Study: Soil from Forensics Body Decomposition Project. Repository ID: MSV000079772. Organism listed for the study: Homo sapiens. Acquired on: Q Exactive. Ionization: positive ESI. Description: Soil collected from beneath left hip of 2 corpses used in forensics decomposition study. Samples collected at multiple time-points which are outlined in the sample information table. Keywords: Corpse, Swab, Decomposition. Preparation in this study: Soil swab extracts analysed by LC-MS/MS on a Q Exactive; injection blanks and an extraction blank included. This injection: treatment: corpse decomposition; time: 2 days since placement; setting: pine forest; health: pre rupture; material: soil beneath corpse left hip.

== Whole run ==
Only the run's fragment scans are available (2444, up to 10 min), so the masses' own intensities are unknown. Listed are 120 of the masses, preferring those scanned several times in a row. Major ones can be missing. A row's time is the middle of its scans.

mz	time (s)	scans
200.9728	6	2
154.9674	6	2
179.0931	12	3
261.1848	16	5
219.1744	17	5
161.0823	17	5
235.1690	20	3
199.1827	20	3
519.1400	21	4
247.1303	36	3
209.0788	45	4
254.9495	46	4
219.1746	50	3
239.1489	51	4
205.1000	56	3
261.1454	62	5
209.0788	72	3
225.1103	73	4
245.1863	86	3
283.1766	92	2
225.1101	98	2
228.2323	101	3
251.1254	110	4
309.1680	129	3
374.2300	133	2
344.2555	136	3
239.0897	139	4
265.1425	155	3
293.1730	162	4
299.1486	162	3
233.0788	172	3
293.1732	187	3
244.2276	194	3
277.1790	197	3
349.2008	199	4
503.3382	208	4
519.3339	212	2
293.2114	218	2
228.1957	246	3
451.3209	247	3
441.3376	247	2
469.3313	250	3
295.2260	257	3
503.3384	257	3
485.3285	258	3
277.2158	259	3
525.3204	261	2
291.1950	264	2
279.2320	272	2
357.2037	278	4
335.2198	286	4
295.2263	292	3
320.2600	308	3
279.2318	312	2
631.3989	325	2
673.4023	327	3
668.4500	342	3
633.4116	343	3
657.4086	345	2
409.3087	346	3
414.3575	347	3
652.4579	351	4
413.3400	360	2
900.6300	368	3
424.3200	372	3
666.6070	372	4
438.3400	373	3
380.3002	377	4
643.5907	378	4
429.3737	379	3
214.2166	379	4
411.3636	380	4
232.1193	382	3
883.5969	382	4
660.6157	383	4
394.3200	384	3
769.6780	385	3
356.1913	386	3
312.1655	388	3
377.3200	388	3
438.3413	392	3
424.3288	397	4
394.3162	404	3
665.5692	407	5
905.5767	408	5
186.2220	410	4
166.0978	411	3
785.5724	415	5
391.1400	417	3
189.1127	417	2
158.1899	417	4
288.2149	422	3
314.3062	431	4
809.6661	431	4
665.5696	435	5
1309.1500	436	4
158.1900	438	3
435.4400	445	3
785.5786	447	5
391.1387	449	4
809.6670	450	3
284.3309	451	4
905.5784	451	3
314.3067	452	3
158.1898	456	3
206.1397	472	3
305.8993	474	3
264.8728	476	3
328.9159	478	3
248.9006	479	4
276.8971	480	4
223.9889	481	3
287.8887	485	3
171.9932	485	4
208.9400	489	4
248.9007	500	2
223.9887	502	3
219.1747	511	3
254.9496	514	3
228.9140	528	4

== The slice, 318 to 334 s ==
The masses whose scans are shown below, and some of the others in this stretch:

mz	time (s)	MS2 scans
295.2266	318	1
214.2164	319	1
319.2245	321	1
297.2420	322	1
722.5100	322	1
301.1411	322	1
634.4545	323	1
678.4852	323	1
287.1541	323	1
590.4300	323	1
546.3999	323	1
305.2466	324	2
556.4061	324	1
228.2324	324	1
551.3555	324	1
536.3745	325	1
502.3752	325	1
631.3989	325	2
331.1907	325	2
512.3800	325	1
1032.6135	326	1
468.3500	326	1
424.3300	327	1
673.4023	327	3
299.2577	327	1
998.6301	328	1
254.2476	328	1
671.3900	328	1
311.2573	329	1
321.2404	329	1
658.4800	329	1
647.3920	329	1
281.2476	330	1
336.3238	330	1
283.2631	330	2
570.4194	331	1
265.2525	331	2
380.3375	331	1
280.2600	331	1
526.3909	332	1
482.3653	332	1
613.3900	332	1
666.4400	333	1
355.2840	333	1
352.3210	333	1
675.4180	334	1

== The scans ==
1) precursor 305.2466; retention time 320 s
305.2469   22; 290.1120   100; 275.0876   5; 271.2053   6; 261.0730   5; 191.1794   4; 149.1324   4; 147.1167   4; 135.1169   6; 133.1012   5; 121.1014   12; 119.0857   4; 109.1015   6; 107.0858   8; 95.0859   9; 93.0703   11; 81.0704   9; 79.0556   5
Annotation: Composition C20H33O2+; not identified further. Some main peaks are unassigned, so the spectrum may be mixed.

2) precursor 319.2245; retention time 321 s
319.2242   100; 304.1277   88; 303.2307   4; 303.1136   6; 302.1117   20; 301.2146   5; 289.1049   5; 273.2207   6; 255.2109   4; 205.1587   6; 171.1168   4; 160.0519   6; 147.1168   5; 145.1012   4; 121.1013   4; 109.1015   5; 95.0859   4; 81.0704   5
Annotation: Low-mass fragments fit 109.1015 C8H13+, 81.0704 C6H9+.

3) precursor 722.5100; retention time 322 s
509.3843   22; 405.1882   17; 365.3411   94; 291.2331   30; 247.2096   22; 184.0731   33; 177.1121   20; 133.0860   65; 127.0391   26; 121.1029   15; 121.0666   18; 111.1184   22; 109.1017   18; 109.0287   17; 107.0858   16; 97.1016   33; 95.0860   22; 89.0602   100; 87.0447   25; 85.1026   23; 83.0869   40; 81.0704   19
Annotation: Low-mass fragments fit 109.1017 C8H13+, 107.0858 C8H11+, 97.1016 C7H13+, 95.0860 C7H11+, 89.0602 C4H9O2+, 87.0447 C4H7O2+, 81.0704 C6H9+.

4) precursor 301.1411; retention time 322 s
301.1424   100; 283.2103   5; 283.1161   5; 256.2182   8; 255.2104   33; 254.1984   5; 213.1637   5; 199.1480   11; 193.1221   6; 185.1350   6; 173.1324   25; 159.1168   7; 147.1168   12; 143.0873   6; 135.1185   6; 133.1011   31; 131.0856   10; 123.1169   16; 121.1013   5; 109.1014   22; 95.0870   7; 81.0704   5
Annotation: C16H22NaO4+; most likely C16H22O4 as [M+Na]+. No structure assigned. Confidence 0.75.
Ranked candidates for C16H22O4 [M+Na]+: 0.22 Dibutyl phthalate, CCCCOC(=O)c1ccccc1C(=O)OCCCC; 0.08 Diisobutyl phthalate, CC(C)COC(=O)c1ccccc1C(=O)OCC(C)C; 0.06 Dibutyl terephthalate, CCCCOC(=O)c1ccc(C(=O)OCCCC)cc1; 0.64 something else
Peak formulas, by exact mass: 301.1424 precursor; 199.1480 C15H19+; 193.1221 C12H17O2+; 173.1324 C13H17+; 159.1168 C12H15+; 147.1168 C11H15+; 133.1011 C10H13+; 131.0856 C10H11+; 123.1169 C9H15+; 109.1014 C8H13+; 81.0704 C6H9+

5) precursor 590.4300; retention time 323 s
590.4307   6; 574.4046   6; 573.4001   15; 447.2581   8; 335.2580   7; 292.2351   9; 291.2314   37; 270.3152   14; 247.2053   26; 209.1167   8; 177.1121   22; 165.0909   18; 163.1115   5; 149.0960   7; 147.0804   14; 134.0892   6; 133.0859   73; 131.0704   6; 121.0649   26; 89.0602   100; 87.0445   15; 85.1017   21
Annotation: Tentatively CCCCCCCCCc1ccc(OCCOCCOCCOCCOCCOCCOCCOCCO)cc1 or a related isomer (C31H56O9, [M+NH4]+). Confidence 0.52. Likely class: Phenol ethers.
Ranked candidates for C31H56O9 [M+NH4]+: 0.30 CCCCCCCCCc1ccc(OCCOCCOCCOCCOCCOCCOCCOCCO)cc1; 0.20 CCCCCCC(C)(C)c1ccc(OCCOCCOCCOCCOCCOCCOCCOCCO)cc1; 0.50 something else
Peak formulas, by exact mass: 590.4307 precursor; 573.4001 C31H57O9+; 447.2581 C22H39O9+; 291.2314 C19H31O2+; 270.3152 C18H40N+; 247.2053 C17H27O+; 209.1167 C12H17O3+; 165.0909 C10H13O2+; 163.1115 C11H15O+; 149.0960 C10H13O+; 147.0804 C10H11O+; 131.0704 C6H11O3+; 121.0649 C8H9O+; 87.0445 C4H7O2+; 85.1017 C6H13+

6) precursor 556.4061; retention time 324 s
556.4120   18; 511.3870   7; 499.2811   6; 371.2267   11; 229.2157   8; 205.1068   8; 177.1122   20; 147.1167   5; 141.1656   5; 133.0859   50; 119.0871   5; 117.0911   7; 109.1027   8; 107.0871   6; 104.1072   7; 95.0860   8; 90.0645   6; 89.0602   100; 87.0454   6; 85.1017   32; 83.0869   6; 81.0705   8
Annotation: Ranked ion formulas (unconfirmed): C27H58NO10+, score 0.34. Low-mass fragments fit 104.1072 C5H14NO+, 95.0860 C7H11+, 89.0602 C4H9O2+, 85.1017 C6H13+, 81.0705 C6H9+.

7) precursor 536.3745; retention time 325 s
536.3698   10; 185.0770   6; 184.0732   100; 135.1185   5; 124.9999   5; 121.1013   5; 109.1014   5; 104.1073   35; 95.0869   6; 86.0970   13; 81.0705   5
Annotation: Tentatively the lipid LPC 19:1 (C27H54NO7P, [M+H]+). Confidence 0.59.
Peak formulas, by exact mass: 536.3698 precursor; 184.0732 C5H15NO4P+; 124.9999 C2H6O4P+; 109.1014 C8H13+; 104.1073 C5H14NO+; 86.0970 C5H12N+; 81.0705 C6H9+

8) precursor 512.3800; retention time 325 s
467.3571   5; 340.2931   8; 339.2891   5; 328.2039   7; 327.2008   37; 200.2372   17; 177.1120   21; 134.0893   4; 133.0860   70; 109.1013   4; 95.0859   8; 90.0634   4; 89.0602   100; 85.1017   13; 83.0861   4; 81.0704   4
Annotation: Ranked ion formulas (unconfirmed): C25H54NO9+, score 0.47. Low-mass fragments fit 95.0859 C7H11+, 89.0602 C4H9O2+, 85.1017 C6H13+.

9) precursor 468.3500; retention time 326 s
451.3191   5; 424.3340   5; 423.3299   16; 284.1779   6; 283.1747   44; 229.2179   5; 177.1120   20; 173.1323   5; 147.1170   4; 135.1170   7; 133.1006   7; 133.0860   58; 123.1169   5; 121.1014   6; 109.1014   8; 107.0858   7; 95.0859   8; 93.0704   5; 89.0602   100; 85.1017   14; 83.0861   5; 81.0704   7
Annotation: C23H50NO8+; most likely C23H46O8 as [M+NH4]+. No structure assigned. Confidence 0.81.
Peak formulas, by exact mass: 423.3299 C22H47O7+; 283.1747 C12H27O7+; 229.2179 C14H29O2+; 177.1120 C8H17O4+; 173.1323 C13H17+; 147.1170 C11H15+; 135.1170 C10H15+; 133.1006 C10H13+; 133.0860 C6H13O3+; 123.1169 C9H15+; 109.1014 C8H13+; 107.0858 C8H11+; 95.0859 C7H11+; 93.0704 C7H9+; 89.0602 C4H9O2+; 85.1017 C6H13+; 83.0861 C6H11+; 81.0704 C6H9+

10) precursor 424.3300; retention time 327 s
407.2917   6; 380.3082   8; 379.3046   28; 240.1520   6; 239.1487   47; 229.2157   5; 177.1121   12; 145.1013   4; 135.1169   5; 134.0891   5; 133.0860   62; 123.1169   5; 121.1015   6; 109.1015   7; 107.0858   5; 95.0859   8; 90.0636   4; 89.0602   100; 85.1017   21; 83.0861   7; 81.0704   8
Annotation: Low-mass fragments fit 109.1015 C8H13+, 107.0858 C8H11+, 95.0859 C7H11+, 89.0602 C4H9O2+, 85.1017 C6H13+, 83.0861 C6H11+, 81.0704 C6H9+.

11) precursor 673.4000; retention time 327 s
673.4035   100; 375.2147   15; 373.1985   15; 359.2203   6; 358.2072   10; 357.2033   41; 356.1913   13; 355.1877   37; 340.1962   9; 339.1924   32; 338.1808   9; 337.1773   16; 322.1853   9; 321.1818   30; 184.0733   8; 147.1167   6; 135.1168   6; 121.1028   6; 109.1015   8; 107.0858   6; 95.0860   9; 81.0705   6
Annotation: Tentative composition C40H56NaO7+. What was isolated is the M+2 isotope of that ion. Confidence 0.58.

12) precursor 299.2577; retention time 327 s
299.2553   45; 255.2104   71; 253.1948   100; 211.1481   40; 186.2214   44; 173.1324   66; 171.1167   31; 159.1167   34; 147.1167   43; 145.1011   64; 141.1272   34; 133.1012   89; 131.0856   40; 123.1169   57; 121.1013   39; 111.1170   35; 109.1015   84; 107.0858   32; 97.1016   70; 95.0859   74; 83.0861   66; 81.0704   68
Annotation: Composition C18H35O3+; not identified further. Confidence 1.00.
Peak formulas, by exact mass: 299.2553 precursor; 159.1167 C12H15+; 147.1167 C11H15+; 145.1011 C11H13+; 141.1272 C9H17O+; 133.1012 C10H13+; 131.0856 C10H11+; 123.1169 C9H15+; 111.1170 C8H15+; 109.1015 C8H13+; 107.0858 C8H11+; 97.1016 C7H13+; 95.0859 C7H11+; 83.0861 C6H11+; 81.0704 C6H9+

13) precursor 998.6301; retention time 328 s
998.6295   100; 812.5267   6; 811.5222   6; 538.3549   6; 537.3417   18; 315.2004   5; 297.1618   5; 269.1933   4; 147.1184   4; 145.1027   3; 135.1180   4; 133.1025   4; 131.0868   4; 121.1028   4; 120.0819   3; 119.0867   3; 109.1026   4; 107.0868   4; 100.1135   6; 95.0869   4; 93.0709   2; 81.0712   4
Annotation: Low-mass fragments fit 135.1180 C10H15+, 131.0868 C10H11+, 120.0819 C8H10N+, 119.0867 C9H11+, 107.0868 C8H11+, 93.0709 C7H9+.

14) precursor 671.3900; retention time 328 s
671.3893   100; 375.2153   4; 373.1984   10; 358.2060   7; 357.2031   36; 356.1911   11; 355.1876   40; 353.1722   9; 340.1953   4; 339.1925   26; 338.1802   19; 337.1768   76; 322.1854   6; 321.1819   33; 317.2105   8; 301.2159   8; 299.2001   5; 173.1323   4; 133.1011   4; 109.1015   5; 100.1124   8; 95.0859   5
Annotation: C40H56NaO7+; most likely C40H56O7 as [M+Na]+. No structure assigned. Confidence 0.87.
Peak formulas, by exact mass: 671.3893 precursor; 373.1984 C20H30NaO5+; 357.2031 C20H30NaO4+; 355.1876 C20H28NaO4+; 353.1722 C20H26NaO4+; 339.1925 C20H28NaO3+; 337.1768 C20H26NaO3+; 321.1819 C20H26NaO2+; 173.1323 C13H17+; 133.1011 C10H13+; 109.1015 C8H13+; 95.0859 C7H11+

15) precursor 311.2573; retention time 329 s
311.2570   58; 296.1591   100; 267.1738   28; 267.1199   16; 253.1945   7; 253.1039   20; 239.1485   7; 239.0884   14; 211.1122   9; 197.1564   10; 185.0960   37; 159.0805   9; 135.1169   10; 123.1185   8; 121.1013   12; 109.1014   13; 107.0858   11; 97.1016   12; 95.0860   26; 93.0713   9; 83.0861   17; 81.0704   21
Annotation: Tentative composition C19H35O3+. Some main peaks are unassigned, so the spectrum may be mixed.

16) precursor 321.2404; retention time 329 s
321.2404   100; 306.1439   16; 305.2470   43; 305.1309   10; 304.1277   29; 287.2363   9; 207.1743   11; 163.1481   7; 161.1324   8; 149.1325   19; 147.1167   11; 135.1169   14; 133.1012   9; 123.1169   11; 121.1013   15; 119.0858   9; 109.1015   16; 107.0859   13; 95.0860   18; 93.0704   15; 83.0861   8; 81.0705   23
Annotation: C18H34NaO3+; most likely C18H34O3 as [M+Na]+. No structure assigned. Confidence 0.72.
Peak formulas, by exact mass: 321.2404 precursor; 207.1743 C14H23O+; 163.1481 C12H19+; 161.1324 C12H17+; 149.1325 C11H17+; 147.1167 C11H15+; 135.1169 C10H15+; 133.1012 C10H13+; 123.1169 C9H15+; 119.0858 C9H11+; 109.1015 C8H13+; 107.0859 C8H11+; 95.0860 C7H11+; 93.0704 C7H9+; 83.0861 C6H11+; 81.0705 C6H9+

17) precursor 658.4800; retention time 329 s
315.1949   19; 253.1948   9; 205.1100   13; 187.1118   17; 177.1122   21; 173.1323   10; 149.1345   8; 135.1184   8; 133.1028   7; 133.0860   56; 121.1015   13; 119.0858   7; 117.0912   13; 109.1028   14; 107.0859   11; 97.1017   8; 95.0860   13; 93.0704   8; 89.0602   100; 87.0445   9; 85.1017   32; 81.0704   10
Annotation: Tentative composition C38H64N3O6+. Confidence 0.56.
Ranked candidates for C38H63N3O6 [M+H]+: 0.23 CCC1C=CCCC2(CC3CCC4C(C(=O)OCCCCCCCCCCCCCCCC(=O)O)C5(CCCC(C)O5)NC(=N2)N34)O1; 0.77 something else
Peak formulas, by exact mass: 315.1949 C20H27O3+; 253.1948 C19H25+; 205.1100 C12H15NO2+•; 187.1118 C13H15O+; 173.1323 C13H17+; 119.0858 C9H11+; 117.0912 C6H13O2+; 107.0859 C8H11+; 97.1017 C7H13+; 95.0860 C7H11+; 93.0704 C7H9+; 87.0445 C4H7O2+; 85.1017 C6H13+; 81.0704 C6H9+

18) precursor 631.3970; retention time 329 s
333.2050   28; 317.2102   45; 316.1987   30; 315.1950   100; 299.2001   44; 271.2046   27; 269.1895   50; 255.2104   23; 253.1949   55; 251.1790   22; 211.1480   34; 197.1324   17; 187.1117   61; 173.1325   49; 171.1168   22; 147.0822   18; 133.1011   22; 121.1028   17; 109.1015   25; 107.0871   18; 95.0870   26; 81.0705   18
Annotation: Low-mass fragments fit 173.1325 C13H17+, 171.1168 C13H15+, 133.1011 C10H13+, 109.1015 C8H13+, 81.0705 C6H9+.

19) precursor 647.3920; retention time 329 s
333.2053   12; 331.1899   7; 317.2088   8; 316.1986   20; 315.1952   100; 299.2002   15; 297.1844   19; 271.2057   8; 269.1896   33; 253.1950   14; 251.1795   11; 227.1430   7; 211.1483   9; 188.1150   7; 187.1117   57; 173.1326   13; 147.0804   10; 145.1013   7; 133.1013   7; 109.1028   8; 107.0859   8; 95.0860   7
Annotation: Low-mass fragments fit 173.1326 C13H17+, 145.1013 C11H13+, 133.1013 C10H13+, 107.0859 C8H11+, 95.0860 C7H11+.

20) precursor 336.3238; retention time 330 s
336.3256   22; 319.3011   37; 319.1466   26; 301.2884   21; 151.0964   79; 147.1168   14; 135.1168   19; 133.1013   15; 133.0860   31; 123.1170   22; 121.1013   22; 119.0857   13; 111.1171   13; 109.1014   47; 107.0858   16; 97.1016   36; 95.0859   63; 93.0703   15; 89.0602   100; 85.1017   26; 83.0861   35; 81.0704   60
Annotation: Tentative composition C22H42NO+. A better scan would help confirm this. Confidence 0.72.
Peak formulas, by exact mass: 336.3256 precursor; 319.3011 C22H39O+; 301.2884 C22H37+; 147.1168 C11H15+; 135.1168 C10H15+; 133.1013 C10H13+; 123.1170 C9H15+; 119.0857 C9H11+; 111.1171 C8H15+; 109.1014 C8H13+; 107.0858 C8H11+; 97.1016 C7H13+; 95.0859 C7H11+; 93.0703 C7H9+; 85.1017 C6H13+; 83.0861 C6H11+; 81.0704 C6H9+

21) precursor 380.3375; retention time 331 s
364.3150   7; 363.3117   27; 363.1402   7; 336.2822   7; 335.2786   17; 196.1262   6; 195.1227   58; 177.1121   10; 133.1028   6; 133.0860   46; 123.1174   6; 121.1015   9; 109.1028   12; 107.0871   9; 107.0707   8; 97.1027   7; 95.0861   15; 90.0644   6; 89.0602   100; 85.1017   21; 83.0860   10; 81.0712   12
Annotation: [M+NH4]+ of C20H42O5; probably 3,6,9,12-Tetraoxatetracosan-1-ol, CCCCCCCCCCCCOCCOCCOCCOCCO or a near isomer. Confidence 0.78. Likely class: Organooxygen compounds.
Peak formulas, by exact mass: 363.3117 C20H43O5+; 335.2786 C18H39O5+; 195.1227 C8H19O5+; 123.1174 C9H15+; 107.0707 C4H11O3+; 95.0861 C7H11+; 85.1017 C6H13+; 83.0860 C6H11+

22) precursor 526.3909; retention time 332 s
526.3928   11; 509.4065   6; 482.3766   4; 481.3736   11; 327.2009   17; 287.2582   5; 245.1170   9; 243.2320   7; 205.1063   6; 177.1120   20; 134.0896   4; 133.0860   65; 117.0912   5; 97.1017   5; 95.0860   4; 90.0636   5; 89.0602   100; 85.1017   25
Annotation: C26H56NO9+; most likely C26H52O9 as [M+NH4]+. No structure assigned. Confidence 0.79. Likely class: Carboxylic acids and derivatives.
Ranked candidates for C26H52O9 [M+NH4]+: 0.14 CCCCCCCCCCCOCCOCCOCCOCCOCCOCCOCCOC=O (in silico); 0.86 something else
Peak formulas, by exact mass: 526.3928 precursor; 481.3736 C25H53O8+; 327.2009 C14H31O8+; 287.2582 C17H35O3+; 245.1170 C15H17O3+; 243.2320 C15H31O2+; 205.1063 C9H17O5+; 177.1120 C8H17O4+; 133.0860 C6H13O3+; 117.0912 C6H13O2+; 97.1017 C7H13+; 95.0860 C7H11+; 89.0602 C4H9O2+; 85.1017 C6H13+

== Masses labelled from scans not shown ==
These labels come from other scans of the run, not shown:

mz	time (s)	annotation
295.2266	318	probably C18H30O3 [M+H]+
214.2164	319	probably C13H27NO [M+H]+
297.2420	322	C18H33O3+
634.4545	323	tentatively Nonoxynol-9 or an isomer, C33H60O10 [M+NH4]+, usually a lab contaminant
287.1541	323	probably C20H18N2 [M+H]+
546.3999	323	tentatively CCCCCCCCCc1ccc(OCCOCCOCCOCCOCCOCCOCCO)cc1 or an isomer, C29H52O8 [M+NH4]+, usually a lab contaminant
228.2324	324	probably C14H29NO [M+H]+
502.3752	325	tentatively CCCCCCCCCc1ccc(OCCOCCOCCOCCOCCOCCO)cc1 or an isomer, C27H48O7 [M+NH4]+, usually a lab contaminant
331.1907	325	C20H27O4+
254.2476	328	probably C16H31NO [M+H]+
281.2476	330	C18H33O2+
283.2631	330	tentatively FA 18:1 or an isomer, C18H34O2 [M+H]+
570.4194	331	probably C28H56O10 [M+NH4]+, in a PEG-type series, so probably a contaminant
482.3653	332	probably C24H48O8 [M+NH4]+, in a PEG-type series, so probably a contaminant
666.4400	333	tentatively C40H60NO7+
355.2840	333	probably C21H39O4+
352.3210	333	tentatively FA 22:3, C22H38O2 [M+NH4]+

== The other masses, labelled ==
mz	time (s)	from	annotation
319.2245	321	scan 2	no label
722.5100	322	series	probably a PEG-type polymer or detergent, one of a series with steps of C2H4O
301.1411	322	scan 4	probably C16H22O4 [M+Na]+
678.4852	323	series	probably a PEG-type polymer or detergent, one of a series with steps of C2H4O
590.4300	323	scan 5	tentatively CCCCCCCCCc1ccc(OCCOCCOCCOCCOCCOCCOCCOCCO)cc1 or an isomer, C31H56O9 [M+NH4]+, usually a lab contaminant
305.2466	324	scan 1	probably C20H33O2+ (the spectrum may be mixed)
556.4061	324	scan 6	no label
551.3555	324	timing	probably [M+Na]+ of the molecule that gives 546.3999 (tentatively CCCCCCCCCc1ccc(OCCOCCOCCOCCOCCOCCOCCO)cc1 or an isomer), usually a lab contaminant
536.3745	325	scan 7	tentatively LPC 19:1, C27H54NO7P [M+H]+
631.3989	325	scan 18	no label
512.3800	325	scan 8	no label
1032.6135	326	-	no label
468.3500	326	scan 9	probably C23H46O8 [M+NH4]+
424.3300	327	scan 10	no label
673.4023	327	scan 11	perhaps an isotope peak of C40H56NaO7+
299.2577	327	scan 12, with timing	probably [M+H]+ of the molecule that gives 321.2404 (C18H34O3)
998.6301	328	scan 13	no label
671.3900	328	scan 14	probably C40H56O7 [M+Na]+
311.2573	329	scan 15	tentatively C19H35O3+ (the spectrum may be mixed)
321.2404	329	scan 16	probably C18H34O3 [M+Na]+
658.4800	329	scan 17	tentatively C38H64N3O6+
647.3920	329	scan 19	no label
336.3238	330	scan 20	tentatively C22H42NO+
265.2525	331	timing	probably [M+H-H2O]+ of the molecule that gives 283.2631 (tentatively FA 18:1 or an isomer)
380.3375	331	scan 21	likely 3,6,9,12-Tetraoxatetracosan-1-ol or an isomer, C20H42O5 [M+NH4]+, usually a lab contaminant
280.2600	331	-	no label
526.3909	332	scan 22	probably C26H52O9 [M+NH4]+, in a PEG-type series, so probably a contaminant
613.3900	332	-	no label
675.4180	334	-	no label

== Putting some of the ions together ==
- At 323 s, 2 masses probably come from one molecule, tentatively CCCCCCCCCc1ccc(OCCOCCOCCOCCOCCOCCOCCO)cc1 or an isomer (C29H52O8), usually a lab contaminant: 546.3999 [M+NH4]+ and 551.3555 [M+Na]+.
- At 329 s, 2 masses probably come from one molecule, C18H34O3: 321.2404 [M+Na]+ and 299.2577 [M+H]+.
- At 330 s, 2 masses probably come from one molecule, tentatively FA 18:1 or an isomer (C18H34O2): 283.2631 [M+H]+ and 265.2525 [M+H-H2O]+.